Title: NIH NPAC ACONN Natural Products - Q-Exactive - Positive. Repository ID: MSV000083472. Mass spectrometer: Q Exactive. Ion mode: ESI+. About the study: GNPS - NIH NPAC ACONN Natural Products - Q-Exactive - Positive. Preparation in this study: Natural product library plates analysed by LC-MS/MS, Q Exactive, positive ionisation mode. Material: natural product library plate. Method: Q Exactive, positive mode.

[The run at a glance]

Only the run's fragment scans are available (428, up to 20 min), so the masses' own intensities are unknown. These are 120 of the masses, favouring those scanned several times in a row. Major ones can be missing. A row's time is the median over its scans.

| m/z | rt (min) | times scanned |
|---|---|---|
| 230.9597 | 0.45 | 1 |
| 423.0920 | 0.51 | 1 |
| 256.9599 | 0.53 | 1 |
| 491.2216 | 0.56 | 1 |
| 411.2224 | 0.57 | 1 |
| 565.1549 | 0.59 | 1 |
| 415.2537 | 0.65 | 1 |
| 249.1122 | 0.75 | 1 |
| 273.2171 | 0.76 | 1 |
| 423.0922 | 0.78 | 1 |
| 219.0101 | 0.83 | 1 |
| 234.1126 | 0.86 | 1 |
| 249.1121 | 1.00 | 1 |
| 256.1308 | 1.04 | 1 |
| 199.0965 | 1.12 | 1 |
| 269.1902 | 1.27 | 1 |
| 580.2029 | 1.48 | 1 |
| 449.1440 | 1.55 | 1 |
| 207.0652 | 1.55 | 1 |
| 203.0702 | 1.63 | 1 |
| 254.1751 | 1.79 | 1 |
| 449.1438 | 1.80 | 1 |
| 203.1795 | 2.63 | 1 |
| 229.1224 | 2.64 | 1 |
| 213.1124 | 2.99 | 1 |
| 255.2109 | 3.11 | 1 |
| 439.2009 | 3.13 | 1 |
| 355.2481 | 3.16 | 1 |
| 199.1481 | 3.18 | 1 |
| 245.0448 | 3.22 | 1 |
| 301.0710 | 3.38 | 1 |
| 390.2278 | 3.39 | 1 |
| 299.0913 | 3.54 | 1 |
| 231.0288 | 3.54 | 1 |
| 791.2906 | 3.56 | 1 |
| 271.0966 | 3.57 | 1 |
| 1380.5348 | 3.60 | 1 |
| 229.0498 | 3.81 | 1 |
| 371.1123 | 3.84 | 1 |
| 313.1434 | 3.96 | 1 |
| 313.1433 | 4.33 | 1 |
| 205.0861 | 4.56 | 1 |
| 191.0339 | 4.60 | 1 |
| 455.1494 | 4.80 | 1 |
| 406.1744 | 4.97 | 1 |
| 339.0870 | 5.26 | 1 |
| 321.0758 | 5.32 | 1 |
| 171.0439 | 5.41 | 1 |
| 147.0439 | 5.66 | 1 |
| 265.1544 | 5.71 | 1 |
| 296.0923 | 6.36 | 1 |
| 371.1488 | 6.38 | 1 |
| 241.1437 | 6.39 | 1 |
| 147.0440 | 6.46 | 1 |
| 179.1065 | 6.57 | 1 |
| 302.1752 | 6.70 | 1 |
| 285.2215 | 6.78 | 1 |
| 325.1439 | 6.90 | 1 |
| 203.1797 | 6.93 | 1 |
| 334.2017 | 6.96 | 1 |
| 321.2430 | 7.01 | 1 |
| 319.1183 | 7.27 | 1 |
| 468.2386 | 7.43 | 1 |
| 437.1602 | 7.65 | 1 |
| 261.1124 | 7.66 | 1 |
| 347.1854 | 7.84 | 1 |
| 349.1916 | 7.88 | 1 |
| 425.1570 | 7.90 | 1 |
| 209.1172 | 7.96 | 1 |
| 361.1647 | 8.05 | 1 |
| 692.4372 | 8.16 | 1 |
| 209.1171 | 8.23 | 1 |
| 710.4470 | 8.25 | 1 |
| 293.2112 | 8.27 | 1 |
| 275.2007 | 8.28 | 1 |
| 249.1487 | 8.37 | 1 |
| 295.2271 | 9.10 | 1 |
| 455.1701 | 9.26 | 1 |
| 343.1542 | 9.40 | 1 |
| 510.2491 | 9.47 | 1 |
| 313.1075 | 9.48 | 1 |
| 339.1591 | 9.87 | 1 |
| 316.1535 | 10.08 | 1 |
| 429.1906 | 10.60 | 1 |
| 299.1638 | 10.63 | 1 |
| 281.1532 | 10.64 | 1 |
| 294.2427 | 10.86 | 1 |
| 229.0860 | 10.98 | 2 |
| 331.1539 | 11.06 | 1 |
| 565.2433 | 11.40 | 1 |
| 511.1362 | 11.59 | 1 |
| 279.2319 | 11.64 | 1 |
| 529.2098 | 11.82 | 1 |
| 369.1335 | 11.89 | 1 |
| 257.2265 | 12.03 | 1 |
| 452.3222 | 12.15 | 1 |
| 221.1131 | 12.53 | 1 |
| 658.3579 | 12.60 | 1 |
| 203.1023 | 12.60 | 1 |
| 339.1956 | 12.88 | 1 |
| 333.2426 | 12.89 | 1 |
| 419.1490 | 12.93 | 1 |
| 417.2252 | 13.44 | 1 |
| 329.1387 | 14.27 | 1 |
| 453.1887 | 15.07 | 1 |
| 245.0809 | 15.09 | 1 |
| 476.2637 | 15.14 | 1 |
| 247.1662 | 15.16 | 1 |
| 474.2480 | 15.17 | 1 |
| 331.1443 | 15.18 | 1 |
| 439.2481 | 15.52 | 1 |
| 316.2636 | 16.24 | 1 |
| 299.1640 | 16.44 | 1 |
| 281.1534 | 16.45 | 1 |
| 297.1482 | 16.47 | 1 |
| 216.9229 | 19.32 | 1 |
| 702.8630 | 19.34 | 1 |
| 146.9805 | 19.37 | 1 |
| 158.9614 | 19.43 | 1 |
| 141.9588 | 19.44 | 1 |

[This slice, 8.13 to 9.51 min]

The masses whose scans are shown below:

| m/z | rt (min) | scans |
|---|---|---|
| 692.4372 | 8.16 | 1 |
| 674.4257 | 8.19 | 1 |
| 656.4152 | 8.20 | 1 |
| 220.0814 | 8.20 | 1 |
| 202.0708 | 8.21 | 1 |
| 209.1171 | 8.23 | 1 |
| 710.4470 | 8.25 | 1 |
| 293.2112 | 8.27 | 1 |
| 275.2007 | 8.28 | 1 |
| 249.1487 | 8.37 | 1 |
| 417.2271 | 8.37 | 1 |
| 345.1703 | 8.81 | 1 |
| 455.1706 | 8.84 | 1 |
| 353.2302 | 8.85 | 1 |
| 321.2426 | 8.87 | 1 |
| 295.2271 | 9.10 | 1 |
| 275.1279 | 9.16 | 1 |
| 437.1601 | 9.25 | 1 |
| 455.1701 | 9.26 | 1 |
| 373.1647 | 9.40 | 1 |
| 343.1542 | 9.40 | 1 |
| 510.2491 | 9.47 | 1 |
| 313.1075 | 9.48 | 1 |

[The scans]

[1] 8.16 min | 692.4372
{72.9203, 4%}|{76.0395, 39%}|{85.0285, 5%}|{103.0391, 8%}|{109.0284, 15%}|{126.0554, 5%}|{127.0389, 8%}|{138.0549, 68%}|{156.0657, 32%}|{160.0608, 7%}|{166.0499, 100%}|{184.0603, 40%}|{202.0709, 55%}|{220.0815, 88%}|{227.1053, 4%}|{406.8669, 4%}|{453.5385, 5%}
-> Composition C38H62NO10+; not identified further. Class: Prenol lipids.
Possible structures for C38H63NO11 [M+H-H2O]+ (probability): Fasciculic acid C, CC(O)(CC(=O)NCC(=O)O)CC(=O)OC1C(O)CC2(C)C3=C(CCC2C1(C)C)C1(C)CCC(C(CO)CCC(O)C(C)(C)O)C1(C)C(O)C3 0.26; not listed 0.74
Fragment ions: 220.0815 = C8H14NO6+; 202.0709 = C8H12NO5+; 184.0603 = C8H10NO4+; 166.0499 = C8H8NO3+; 160.0608 = C6H10NO4+; 156.0657 = C7H10NO3+; 138.0549 = C7H8NO2+; 127.0389 = C6H7O3+; 126.0554 = C6H8NO2+; 109.0284 = C6H5O2+; 103.0391 = C4H7O3+; 85.0285 = C4H5O2+; 76.0395 = C2H6NO2+

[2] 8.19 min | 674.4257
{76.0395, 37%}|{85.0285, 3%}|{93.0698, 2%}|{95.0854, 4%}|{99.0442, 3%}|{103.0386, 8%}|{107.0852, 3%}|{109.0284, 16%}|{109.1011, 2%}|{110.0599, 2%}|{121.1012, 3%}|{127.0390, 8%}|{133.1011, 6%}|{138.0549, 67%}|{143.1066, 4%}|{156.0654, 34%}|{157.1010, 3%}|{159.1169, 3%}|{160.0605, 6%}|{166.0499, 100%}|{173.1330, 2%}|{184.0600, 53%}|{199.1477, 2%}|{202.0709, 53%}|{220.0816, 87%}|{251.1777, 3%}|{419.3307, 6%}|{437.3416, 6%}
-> C38H60NO9+; most likely C38H59NO9 as [M+H]+. No structure assigned.
Possible structures for C38H63NO11 [M+H-2H2O]+ (probability): Fasciculic acid C, CC(O)(CC(=O)NCC(=O)O)CC(=O)OC1C(O)CC2(C)C3=C(CCC2C1(C)C)C1(C)CCC(C(CO)CCC(O)C(C)(C)O)C1(C)C(O)C3 0.13; not listed 0.87
Fragment ions: 437.3416 = C30H45O2+; 419.3307 = C30H43O+; 220.0816 = C8H14NO6+; 202.0709 = C8H12NO5+; 184.0600 = C8H10NO4+; 166.0499 = C8H8NO3+; 160.0605 = C6H10NO4+; 156.0654 = C7H10NO3+; 138.0549 = C7H8NO2+; 133.1011 = C10H13+; 127.0390 = C6H7O3+; 109.0284 = C6H5O2+; 103.0386 = C4H7O3+; 76.0395 = C2H6NO2+

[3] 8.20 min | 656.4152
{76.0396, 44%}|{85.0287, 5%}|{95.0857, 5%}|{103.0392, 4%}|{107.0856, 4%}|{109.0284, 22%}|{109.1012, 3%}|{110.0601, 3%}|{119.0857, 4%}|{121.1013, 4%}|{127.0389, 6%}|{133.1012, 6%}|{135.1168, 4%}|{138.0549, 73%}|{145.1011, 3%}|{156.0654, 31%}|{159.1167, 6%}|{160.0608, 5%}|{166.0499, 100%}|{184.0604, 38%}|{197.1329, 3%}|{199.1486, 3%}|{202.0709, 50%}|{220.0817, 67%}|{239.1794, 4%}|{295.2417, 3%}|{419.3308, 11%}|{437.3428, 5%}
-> Elutes with scan 2, and the two masses fit one molecule, C38H59NO9, as [M+H]+ there and [M+H-H2O]+ here. That would make the ion C38H58NO8+.
Fragment ions: 419.3308 = C30H43O+; 220.0817 = C8H14NO6+; 202.0709 = C8H12NO5+; 184.0604 = C8H10NO4+; 166.0499 = C8H8NO3+; 160.0608 = C6H10NO4+; 159.1167 = C12H15+; 156.0654 = C7H10NO3+; 138.0549 = C7H8NO2+; 133.1012 = C10H13+; 127.0389 = C6H7O3+; 121.1013 = C9H13+; 119.0857 = C9H11+; 109.0284 = C6H5O2+; 107.0856 = C8H11+; 103.0392 = C4H7O3+; 95.0857 = C7H11+; 85.0287 = C4H5O2+; 76.0396 = C2H6NO2+

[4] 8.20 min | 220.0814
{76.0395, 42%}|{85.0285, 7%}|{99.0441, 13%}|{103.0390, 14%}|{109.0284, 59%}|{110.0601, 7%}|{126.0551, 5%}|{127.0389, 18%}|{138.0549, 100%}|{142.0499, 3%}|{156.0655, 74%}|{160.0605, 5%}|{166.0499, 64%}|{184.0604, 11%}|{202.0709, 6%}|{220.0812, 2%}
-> Composition C8H14NO6+; not identified further. Class: Carboxylic acids and derivatives.
Fragment ions: 220.0812 = C8H14NO6+ precursor; 202.0709 = C8H12NO5+ loss of H2O; 184.0604 = C8H10NO4+ loss of 2 H2O; 166.0499 = C8H8NO3+ loss of 3 H2O; 160.0605 = C6H10NO4+ loss of C2H4O2; 156.0655 = C7H10NO3+ loss of CH2O2 + H2O; 138.0549 = C7H8NO2+; 127.0389 = C6H7O3+ loss of C2H7NO3; 126.0551 = C6H8NO2+ loss of C2H6O4; 110.0601 = C6H8NO+; 109.0284 = C6H5O2+; 103.0390 = C4H7O3+; 99.0441 = C5H7O2+; 85.0285 = C4H5O2+; 76.0395 = C2H6NO2+

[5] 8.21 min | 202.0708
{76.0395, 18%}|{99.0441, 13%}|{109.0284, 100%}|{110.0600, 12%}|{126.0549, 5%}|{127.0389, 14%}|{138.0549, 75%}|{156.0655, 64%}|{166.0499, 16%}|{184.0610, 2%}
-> Composition C8H12NO5+; not identified further. Class: Carboxylic acids and derivatives.
Fragment ions: 166.0499 = C8H8NO3+ loss of 2 H2O; 156.0655 = C7H10NO3+ loss of CH2O2; 138.0549 = C7H8NO2+ loss of CH2O2 + H2O; 127.0389 = C6H7O3+ loss of C2H5NO2; 126.0549 = C6H8NO2+ loss of C2H4O3; 110.0600 = C6H8NO+ loss of C2H4O4; 109.0284 = C6H5O2+ loss of C2H7NO3; 99.0441 = C5H7O2+; 76.0395 = C2H6NO2+

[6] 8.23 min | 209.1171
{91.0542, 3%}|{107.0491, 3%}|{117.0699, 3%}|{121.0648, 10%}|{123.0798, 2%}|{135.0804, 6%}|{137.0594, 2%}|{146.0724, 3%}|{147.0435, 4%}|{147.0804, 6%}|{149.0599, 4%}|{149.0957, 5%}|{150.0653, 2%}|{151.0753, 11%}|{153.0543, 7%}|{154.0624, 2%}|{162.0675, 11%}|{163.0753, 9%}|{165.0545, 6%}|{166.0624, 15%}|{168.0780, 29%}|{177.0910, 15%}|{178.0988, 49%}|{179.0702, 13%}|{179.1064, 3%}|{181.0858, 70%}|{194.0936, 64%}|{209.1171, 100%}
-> Composition C12H17O3+; not identified further.
Possible structures (probability): alpha-Asarone, CC=Cc1cc(OC)c(OC)cc1OC as [M+H]+ 0.06; Isoelemicin, CC=Cc1cc(OC)c(OC)c(OC)c1 as [M+H]+ 0.06; 1-(3,4,5-trimethoxyphenyl)propan-2-ol, COc1cc(CC(C)O)cc(OC)c1OC as [M+H-H2O]+ (in silico) 0.03; not listed 0.85
Fragment ions: 209.1171 = C12H17O3+ precursor; 194.0936 = C11H14O3+•; 181.0858 = C10H13O3+ loss of C2H4; 179.0702 = C10H11O3+ loss of C2H6; 178.0988 = C11H14O2+•; 177.0910 = C11H13O2+ loss of CH4O; 168.0780 = C9H12O3+•; 166.0624 = C9H10O3+•; 165.0545 = C9H9O3+ loss of C3H8; 163.0753 = C10H11O2+ loss of C2H6O; 162.0675 = C10H10O2+•; 153.0543 = C8H9O3+ loss of C4H8; 151.0753 = C9H11O2+ loss of C3H6O; 149.0957 = C10H13O+ loss of C2H4O2; 149.0599 = C9H9O2+ loss of C3H8O; 147.0804 = C10H11O+ loss of C2H6O2; 147.0435 = C9H7O2+; 135.0804 = C9H11O+ loss of C3H6O2; 121.0648 = C8H9O+ loss of C4H8O2; 117.0699 = C9H9+ loss of C3H8O3

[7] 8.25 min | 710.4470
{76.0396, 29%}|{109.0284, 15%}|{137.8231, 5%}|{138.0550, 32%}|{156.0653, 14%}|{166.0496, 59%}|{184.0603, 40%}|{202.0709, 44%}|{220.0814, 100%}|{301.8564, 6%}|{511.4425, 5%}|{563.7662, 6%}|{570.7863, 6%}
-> [M+H]+ of Fasciculic acid C (C38H63NO11); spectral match. CC(O)(CC(=O)NCC(=O)O)CC(=O)OC1C(O)CC2(C)C3=C(CCC2C1(C)C)C1(C)CCC(C(CO)CCC(O)C(C)(C)O)C1(C)C(O)C3. Compound class: Prenol lipids.
Fragment ions: 220.0814 = C8H14NO6+ from *OC(=O)CC(C)(O)CC(=O)NCC(=O)O; 202.0709 = C8H12NO5+ from *C(=O)CC(C)(O)CC(=O)NCC(=O)O; 184.0603 = C8H10NO4+; 166.0496 = C8H8NO3+; 156.0653 = C7H10NO3+; 138.0550 = C7H8NO2+; 109.0284 = C6H5O2+; 76.0396 = C2H6NO2+

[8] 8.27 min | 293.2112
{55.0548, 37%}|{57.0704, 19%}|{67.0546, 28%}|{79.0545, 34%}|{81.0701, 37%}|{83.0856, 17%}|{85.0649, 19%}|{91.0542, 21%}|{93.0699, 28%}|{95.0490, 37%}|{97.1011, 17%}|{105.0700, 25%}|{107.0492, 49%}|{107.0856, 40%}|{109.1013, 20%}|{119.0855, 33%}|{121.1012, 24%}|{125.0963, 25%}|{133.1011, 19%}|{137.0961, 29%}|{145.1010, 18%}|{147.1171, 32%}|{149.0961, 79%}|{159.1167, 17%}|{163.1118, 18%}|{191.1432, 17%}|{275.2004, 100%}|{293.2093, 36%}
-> Composition C18H29O3+; not identified further. Class: Fatty Acyls.
Fragment ions: 293.2093 = C18H29O3+ precursor; 275.2004 = C18H27O2+ loss of H2O; 191.1432 = C13H19O+; 163.1118 = C11H15O+; 159.1167 = C12H15+; 149.0961 = C10H13O+; 147.1171 = C11H15+; 145.1010 = C11H13+; 137.0961 = C9H13O+; 133.1011 = C10H13+; 125.0963 = C8H13O+; 121.1012 = C9H13+; 119.0855 = C9H11+; 109.1013 = C8H13+; 107.0856 = C8H11+; 107.0492 = C7H7O+; 105.0700 = C8H9+; 97.1011 = C7H13+; 95.0490 = C6H7O+; 93.0699 = C7H9+; 91.0542 = C7H7+; 85.0649 = C5H9O+; 83.0856 = C6H11+; 81.0701 = C6H9+; 79.0545 = C6H7+; 67.0546 = C5H7+; 57.0704 = C4H9+; 55.0548 = C4H7+

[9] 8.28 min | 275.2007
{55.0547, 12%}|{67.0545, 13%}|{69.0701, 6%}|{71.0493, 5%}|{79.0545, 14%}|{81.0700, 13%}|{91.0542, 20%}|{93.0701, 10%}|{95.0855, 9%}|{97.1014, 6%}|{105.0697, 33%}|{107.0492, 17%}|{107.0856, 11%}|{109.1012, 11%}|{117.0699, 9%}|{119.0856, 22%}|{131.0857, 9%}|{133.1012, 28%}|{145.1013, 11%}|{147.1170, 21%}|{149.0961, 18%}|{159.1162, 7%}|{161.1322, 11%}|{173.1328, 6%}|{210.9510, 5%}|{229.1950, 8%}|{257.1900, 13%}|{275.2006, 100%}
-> Composition C18H27O2+; not identified further. Class: Fatty Acyls.
Fragment ions: 275.2006 = C18H27O2+ precursor; 257.1900 = C18H25O+ loss of H2O; 229.1950 = C17H25+ loss of CH2O2; 173.1328 = C13H17+; 161.1322 = C12H17+; 159.1162 = C12H15+; 149.0961 = C10H13O+; 147.1170 = C11H15+; 145.1013 = C11H13+; 133.1012 = C10H13+; 131.0857 = C10H11+; 119.0856 = C9H11+; 117.0699 = C9H9+; 109.1012 = C8H13+; 107.0856 = C8H11+; 107.0492 = C7H7O+; 105.0697 = C8H9+; 97.1014 = C7H13+; 95.0855 = C7H11+; 93.0701 = C7H9+; 91.0542 = C7H7+; 81.0700 = C6H9+; 79.0545 = C6H7+; 71.0493 = C4H7O+; 69.0701 = C5H9+; 67.0545 = C5H7+; 55.0547 = C4H7+

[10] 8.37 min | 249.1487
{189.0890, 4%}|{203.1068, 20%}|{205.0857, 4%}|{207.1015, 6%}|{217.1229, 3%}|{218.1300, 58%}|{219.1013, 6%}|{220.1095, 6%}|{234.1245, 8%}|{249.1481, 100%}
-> Composition C15H21O3+; not identified further.
Fragment ions: 249.1481 = C15H21O3+ precursor; 234.1245 = C14H18O3+•; 220.1095 = C13H16O3+•; 219.1013 = C13H15O3+ loss of C2H6; 218.1300 = C14H18O2+•; 217.1229 = C14H17O2+ loss of CH4O; 207.1015 = C12H15O3+ loss of C3H6; 205.0857 = C12H13O3+ loss of C3H8; 203.1068 = C13H15O2+ loss of C2H6O

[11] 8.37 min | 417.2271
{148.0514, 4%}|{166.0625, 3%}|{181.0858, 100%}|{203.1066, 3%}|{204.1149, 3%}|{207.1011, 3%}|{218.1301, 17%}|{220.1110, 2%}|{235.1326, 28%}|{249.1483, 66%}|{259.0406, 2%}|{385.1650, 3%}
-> Composition C24H33O6+; not identified further.
Fragment ions: 249.1483 = C15H21O3+; 235.1326 = C14H19O3+; 218.1301 = C14H18O2+•; 181.0858 = C10H13O3+

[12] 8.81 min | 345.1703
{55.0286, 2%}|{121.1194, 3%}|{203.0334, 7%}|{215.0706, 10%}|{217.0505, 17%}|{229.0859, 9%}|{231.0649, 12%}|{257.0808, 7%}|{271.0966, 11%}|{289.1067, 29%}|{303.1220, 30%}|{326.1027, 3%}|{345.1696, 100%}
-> C20H25O5+; most likely C20H24O5 as [M+H]+. No structure assigned. Class: Coumarins and derivatives.
Fragment ions: 345.1696 = C20H25O5+ precursor; 303.1220 = C17H19O5+ loss of C3H6; 289.1067 = C16H17O5+ loss of C4H8; 271.0966 = C16H15O4+ loss of C4H10O; 257.0808 = C15H13O4+ loss of C5H12O; 231.0649 = C13H11O4+; 229.0859 = C14H13O3+; 215.0706 = C13H11O3+; 203.0334 = C11H7O4+

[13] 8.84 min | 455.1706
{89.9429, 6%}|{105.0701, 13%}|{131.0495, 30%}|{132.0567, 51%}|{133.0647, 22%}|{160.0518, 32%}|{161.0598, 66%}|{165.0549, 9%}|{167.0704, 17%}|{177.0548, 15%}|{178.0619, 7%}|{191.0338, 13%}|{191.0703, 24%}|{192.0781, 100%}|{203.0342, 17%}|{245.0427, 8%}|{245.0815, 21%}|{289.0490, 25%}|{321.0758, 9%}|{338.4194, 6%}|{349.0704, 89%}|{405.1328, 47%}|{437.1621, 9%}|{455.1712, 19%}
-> Tentative composition C25H27O8+.
Fragment ions: 455.1712 = C25H27O8+ precursor; 405.1328 = C24H21O6+; 321.0758 = C19H13O5+; 245.0815 = C14H13O4+; 203.0342 = C11H7O4+; 192.0781 = C11H12O3+•; 191.0703 = C11H11O3+; 191.0338 = C10H7O4+; 177.0548 = C10H9O3+; 167.0704 = C9H11O3+; 165.0549 = C9H9O3+; 161.0598 = C10H9O2+; 160.0518 = C10H8O2+•; 133.0647 = C9H9O+; 132.0567 = C9H8O+•; 131.0495 = C9H7O+; 105.0701 = C8H9+

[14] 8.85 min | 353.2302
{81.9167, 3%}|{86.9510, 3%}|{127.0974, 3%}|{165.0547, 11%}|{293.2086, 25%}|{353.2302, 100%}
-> Losses from the precursor: C2H4O2 to 293.2086. Small ions: 127.0974 C5H11N4+.

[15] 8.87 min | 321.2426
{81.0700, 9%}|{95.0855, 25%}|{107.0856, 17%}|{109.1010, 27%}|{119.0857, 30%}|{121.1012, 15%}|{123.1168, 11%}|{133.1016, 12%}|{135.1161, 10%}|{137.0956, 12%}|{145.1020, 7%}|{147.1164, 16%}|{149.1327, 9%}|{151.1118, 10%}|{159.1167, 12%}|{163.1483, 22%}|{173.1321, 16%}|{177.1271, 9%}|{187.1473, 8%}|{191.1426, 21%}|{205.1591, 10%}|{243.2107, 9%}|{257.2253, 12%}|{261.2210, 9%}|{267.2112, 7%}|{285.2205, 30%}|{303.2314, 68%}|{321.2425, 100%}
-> Composition C20H33O3+; not identified further.
Fragment ions: 321.2425 = C20H33O3+ precursor; 303.2314 = C20H31O2+ loss of H2O; 285.2205 = C20H29O+ loss of 2 H2O; 267.2112 = C20H27+ loss of 3 H2O; 261.2210 = C18H29O+ loss of C2H4O2; 243.2107 = C18H27+ loss of C2H6O3; 205.1591 = C14H21O+; 191.1426 = C13H19O+; 187.1473 = C14H19+; 177.1271 = C12H17O+; 173.1321 = C13H17+; 163.1483 = C12H19+; 159.1167 = C12H15+; 151.1118 = C10H15O+; 149.1327 = C11H17+; 147.1164 = C11H15+; 145.1020 = C11H13+; 137.0956 = C9H13O+; 135.1161 = C10H15+; 133.1016 = C10H13+; 123.1168 = C9H15+; 121.1012 = C9H13+; 119.0857 = C9H11+; 109.1010 = C8H13+; 107.0856 = C8H11+; 95.0855 = C7H11+; 81.0700 = C6H9+

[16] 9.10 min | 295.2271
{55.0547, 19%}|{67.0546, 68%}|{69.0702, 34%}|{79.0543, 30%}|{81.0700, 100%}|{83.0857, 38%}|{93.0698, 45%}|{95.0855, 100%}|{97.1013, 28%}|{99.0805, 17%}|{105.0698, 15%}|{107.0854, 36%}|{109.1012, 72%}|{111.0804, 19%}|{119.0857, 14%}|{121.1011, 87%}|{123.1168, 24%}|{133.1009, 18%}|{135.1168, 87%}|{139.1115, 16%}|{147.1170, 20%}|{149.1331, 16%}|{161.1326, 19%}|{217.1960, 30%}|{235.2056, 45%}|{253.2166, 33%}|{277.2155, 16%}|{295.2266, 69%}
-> Composition C18H31O3+; not identified further.
Fragment ions: 295.2266 = C18H31O3+ precursor; 277.2155 = C18H29O2+ loss of H2O; 253.2166 = C16H29O2+ loss of C2H2O; 235.2056 = C16H27O+ loss of C2H4O2; 217.1960 = C16H25+ loss of C2H6O3; 161.1326 = C12H17+; 149.1331 = C11H17+; 147.1170 = C11H15+; 139.1115 = C9H15O+; 135.1168 = C10H15+; 133.1009 = C10H13+; 123.1168 = C9H15+; 121.1011 = C9H13+; 119.0857 = C9H11+; 111.0804 = C7H11O+; 109.1012 = C8H13+; 107.0854 = C8H11+; 105.0698 = C8H9+; 99.0805 = C6H11O+; 97.1013 = C7H13+; 95.0855 = C7H11+; 93.0698 = C7H9+; 83.0857 = C6H11+; 81.0700 = C6H9+; 79.0543 = C6H7+; 69.0702 = C5H9+; 67.0546 = C5H7+; 55.0547 = C4H7+

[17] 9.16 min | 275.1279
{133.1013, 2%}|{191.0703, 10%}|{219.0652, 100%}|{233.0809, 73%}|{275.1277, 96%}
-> Composition C16H19O4+; not identified further. Class: Coumarins and derivatives.
Fragment ions: 275.1277 = C16H19O4+ precursor; 233.0809 = C13H13O4+ loss of C3H6; 219.0652 = C12H11O4+ loss of C4H8; 191.0703 = C11H11O3+ loss of C5H8O

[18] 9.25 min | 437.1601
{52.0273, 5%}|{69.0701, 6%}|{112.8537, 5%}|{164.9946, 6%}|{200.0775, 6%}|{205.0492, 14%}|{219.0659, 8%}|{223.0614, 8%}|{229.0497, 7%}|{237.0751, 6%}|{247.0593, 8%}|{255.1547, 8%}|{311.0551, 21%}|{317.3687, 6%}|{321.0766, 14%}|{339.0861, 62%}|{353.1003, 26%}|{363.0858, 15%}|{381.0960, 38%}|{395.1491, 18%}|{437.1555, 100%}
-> Losses from the precursor: C2H2O to 395.1491. Small ions: 69.0701 C5H9+.

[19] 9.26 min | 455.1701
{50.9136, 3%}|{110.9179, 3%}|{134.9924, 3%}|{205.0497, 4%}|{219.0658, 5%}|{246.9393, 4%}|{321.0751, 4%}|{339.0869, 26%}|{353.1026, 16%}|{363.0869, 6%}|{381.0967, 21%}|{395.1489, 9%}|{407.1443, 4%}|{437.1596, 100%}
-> Composition C25H27O8+; not identified further.
Fragment ions: 437.1596 = C25H25O7+ loss of H2O; 395.1489 = C23H23O6+ loss of C2H4O2; 381.0967 = C21H17O7+ loss of C4H10O; 353.1026 = C20H17O6+; 339.0869 = C19H15O6+; 321.0751 = C19H13O5+; 219.0658 = C12H11O4+

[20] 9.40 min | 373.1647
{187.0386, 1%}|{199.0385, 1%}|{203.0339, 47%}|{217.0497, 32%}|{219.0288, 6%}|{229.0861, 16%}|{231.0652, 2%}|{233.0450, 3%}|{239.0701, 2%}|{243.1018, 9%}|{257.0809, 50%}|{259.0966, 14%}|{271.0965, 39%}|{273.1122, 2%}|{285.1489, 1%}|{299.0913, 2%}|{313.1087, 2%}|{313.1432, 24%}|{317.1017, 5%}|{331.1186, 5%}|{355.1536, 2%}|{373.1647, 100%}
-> C21H25O6+; most likely C21H24O6 as [M+H]+. No structure assigned.
Fragment ions: 373.1647 = C21H25O6+ precursor; 355.1536 = C21H23O5+ loss of H2O; 331.1186 = C18H19O6+ loss of C3H6; 317.1017 = C17H17O6+ loss of C4H8; 313.1432 = C19H21O4+ loss of C2H4O2; 299.0913 = C17H15O5+ loss of C4H10O; 273.1122 = C16H17O4+; 271.0965 = C16H15O4+; 259.0966 = C15H15O4+; 257.0809 = C15H13O4+; 243.1018 = C15H15O3+; 233.0450 = C12H9O5+; 229.0861 = C14H13O3+; 219.0288 = C11H7O5+; 217.0497 = C12H9O4+; 203.0339 = C11H7O4+

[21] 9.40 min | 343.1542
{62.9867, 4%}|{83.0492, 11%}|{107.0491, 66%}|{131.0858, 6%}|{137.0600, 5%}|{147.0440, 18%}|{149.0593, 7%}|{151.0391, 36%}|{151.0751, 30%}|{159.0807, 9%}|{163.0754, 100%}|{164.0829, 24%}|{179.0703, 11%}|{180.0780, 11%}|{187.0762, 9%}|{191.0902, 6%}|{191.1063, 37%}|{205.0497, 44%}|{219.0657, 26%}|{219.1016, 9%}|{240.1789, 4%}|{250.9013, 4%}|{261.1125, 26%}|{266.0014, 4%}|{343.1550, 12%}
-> Composition C20H23O5+; not identified further.
Fragment ions: 343.1550 = C20H23O5+ precursor; 261.1125 = C15H17O4+ loss of C5H6O; 219.1016 = C13H15O3+; 219.0657 = C12H11O4+; 205.0497 = C11H9O4+; 191.1063 = C12H15O2+; 187.0762 = C12H11O2+; 180.0780 = C10H12O3+•; 179.0703 = C10H11O3+; 164.0829 = C10H12O2+•; 163.0754 = C10H11O2+; 159.0807 = C11H11O+; 151.0751 = C9H11O2+; 151.0391 = C8H7O3+; 149.0593 = C9H9O2+; 147.0440 = C9H7O2+; 137.0600 = C8H9O2+; 131.0858 = C10H11+; 107.0491 = C7H7O+; 83.0492 = C5H7O+

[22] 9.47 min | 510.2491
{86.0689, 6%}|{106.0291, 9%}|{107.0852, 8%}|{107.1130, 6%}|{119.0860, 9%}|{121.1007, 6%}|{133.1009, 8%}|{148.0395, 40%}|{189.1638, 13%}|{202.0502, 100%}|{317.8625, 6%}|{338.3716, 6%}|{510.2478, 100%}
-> C29H36NO7+; most likely C29H35NO7 as [M+H]+. No structure assigned.
Fragment ions: 510.2478 = C29H36NO7+ precursor; 202.0502 = C11H8NO3+; 189.1638 = C14H21+; 148.0395 = C8H6NO2+; 133.1009 = C10H13+; 121.1007 = C9H13+; 119.0860 = C9H11+; 107.0852 = C8H11+; 106.0291 = C6H4NO+

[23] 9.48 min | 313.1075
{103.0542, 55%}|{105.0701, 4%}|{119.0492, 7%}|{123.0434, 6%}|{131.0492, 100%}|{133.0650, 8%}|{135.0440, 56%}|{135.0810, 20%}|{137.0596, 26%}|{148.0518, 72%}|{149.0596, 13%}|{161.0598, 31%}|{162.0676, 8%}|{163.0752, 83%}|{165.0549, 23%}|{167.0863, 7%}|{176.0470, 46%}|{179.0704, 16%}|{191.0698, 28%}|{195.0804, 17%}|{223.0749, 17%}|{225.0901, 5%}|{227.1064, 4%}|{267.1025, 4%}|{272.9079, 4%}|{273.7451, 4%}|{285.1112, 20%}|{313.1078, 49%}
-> Composition C18H17O5+; not identified further.
Fragment ions: 313.1078 = C18H17O5+ precursor; 285.1112 = C17H17O4+ loss of CO; 267.1025 = C17H15O3+ loss of CH2O2; 227.1064 = C15H15O2+ loss of C3H2O3; 225.0901 = C15H13O2+ loss of C3H4O3; 223.0749 = C15H11O2+ loss of C3H6O3; 195.0804 = C14H11O+; 191.0698 = C11H11O3+; 179.0704 = C10H11O3+; 176.0470 = C10H8O3+•; 167.0863 = C13H11+; 165.0549 = C9H9O3+; 163.0752 = C10H11O2+; 161.0598 = C10H9O2+; 149.0596 = C9H9O2+; 148.0518 = C9H8O2+•; 137.0596 = C8H9O2+; 135.0810 = C9H11O+; 135.0440 = C8H7O2+; 133.0650 = C9H9O+; 131.0492 = C9H7O+; 123.0434 = C7H7O2+; 119.0492 = C8H7O+; 105.0701 = C8H9+; 103.0542 = C8H7+

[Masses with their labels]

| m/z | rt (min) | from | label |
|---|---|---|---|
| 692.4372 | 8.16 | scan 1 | C38H62NO10+ |
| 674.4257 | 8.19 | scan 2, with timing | probably [M+H-2H2O]+ of the molecule that gives 710.4470 (putatively Fasciculic acid C) |
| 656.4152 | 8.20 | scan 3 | tentatively C38H58NO8+ |
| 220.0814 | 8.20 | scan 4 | C8H14NO6+ |
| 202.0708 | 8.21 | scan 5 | C8H12NO5+ |
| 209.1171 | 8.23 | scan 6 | C12H17O3+ |
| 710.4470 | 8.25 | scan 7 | putatively Fasciculic acid C, C38H63NO11 [M+H]+ |
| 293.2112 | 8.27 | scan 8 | C18H29O3+ |
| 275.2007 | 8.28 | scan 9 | C18H27O2+ |
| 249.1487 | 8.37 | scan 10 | C15H21O3+ |
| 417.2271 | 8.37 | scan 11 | C24H33O6+ |
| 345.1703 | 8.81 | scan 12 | probably C20H24O5 [M+H]+ |
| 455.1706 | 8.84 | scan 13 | tentatively C25H27O8+ |
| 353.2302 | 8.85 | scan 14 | not assigned |
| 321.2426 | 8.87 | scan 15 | C20H33O3+ |
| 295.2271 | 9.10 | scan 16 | C18H31O3+ |
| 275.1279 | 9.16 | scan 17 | C16H19O4+ |
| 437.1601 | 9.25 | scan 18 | not assigned |
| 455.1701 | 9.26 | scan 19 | C25H27O8+ |
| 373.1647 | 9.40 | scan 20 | probably C21H24O6 [M+H]+ |
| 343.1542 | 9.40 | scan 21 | C20H23O5+ |
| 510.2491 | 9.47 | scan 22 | probably C29H35NO7 [M+H]+ |
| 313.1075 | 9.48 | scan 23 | C18H17O5+ |

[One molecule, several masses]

- At 8.25 min, 2 masses probably come from one molecule, putatively Fasciculic acid C (C38H63NO11): 710.4470 [M+H]+ and 674.4257 [M+H-2H2O]+.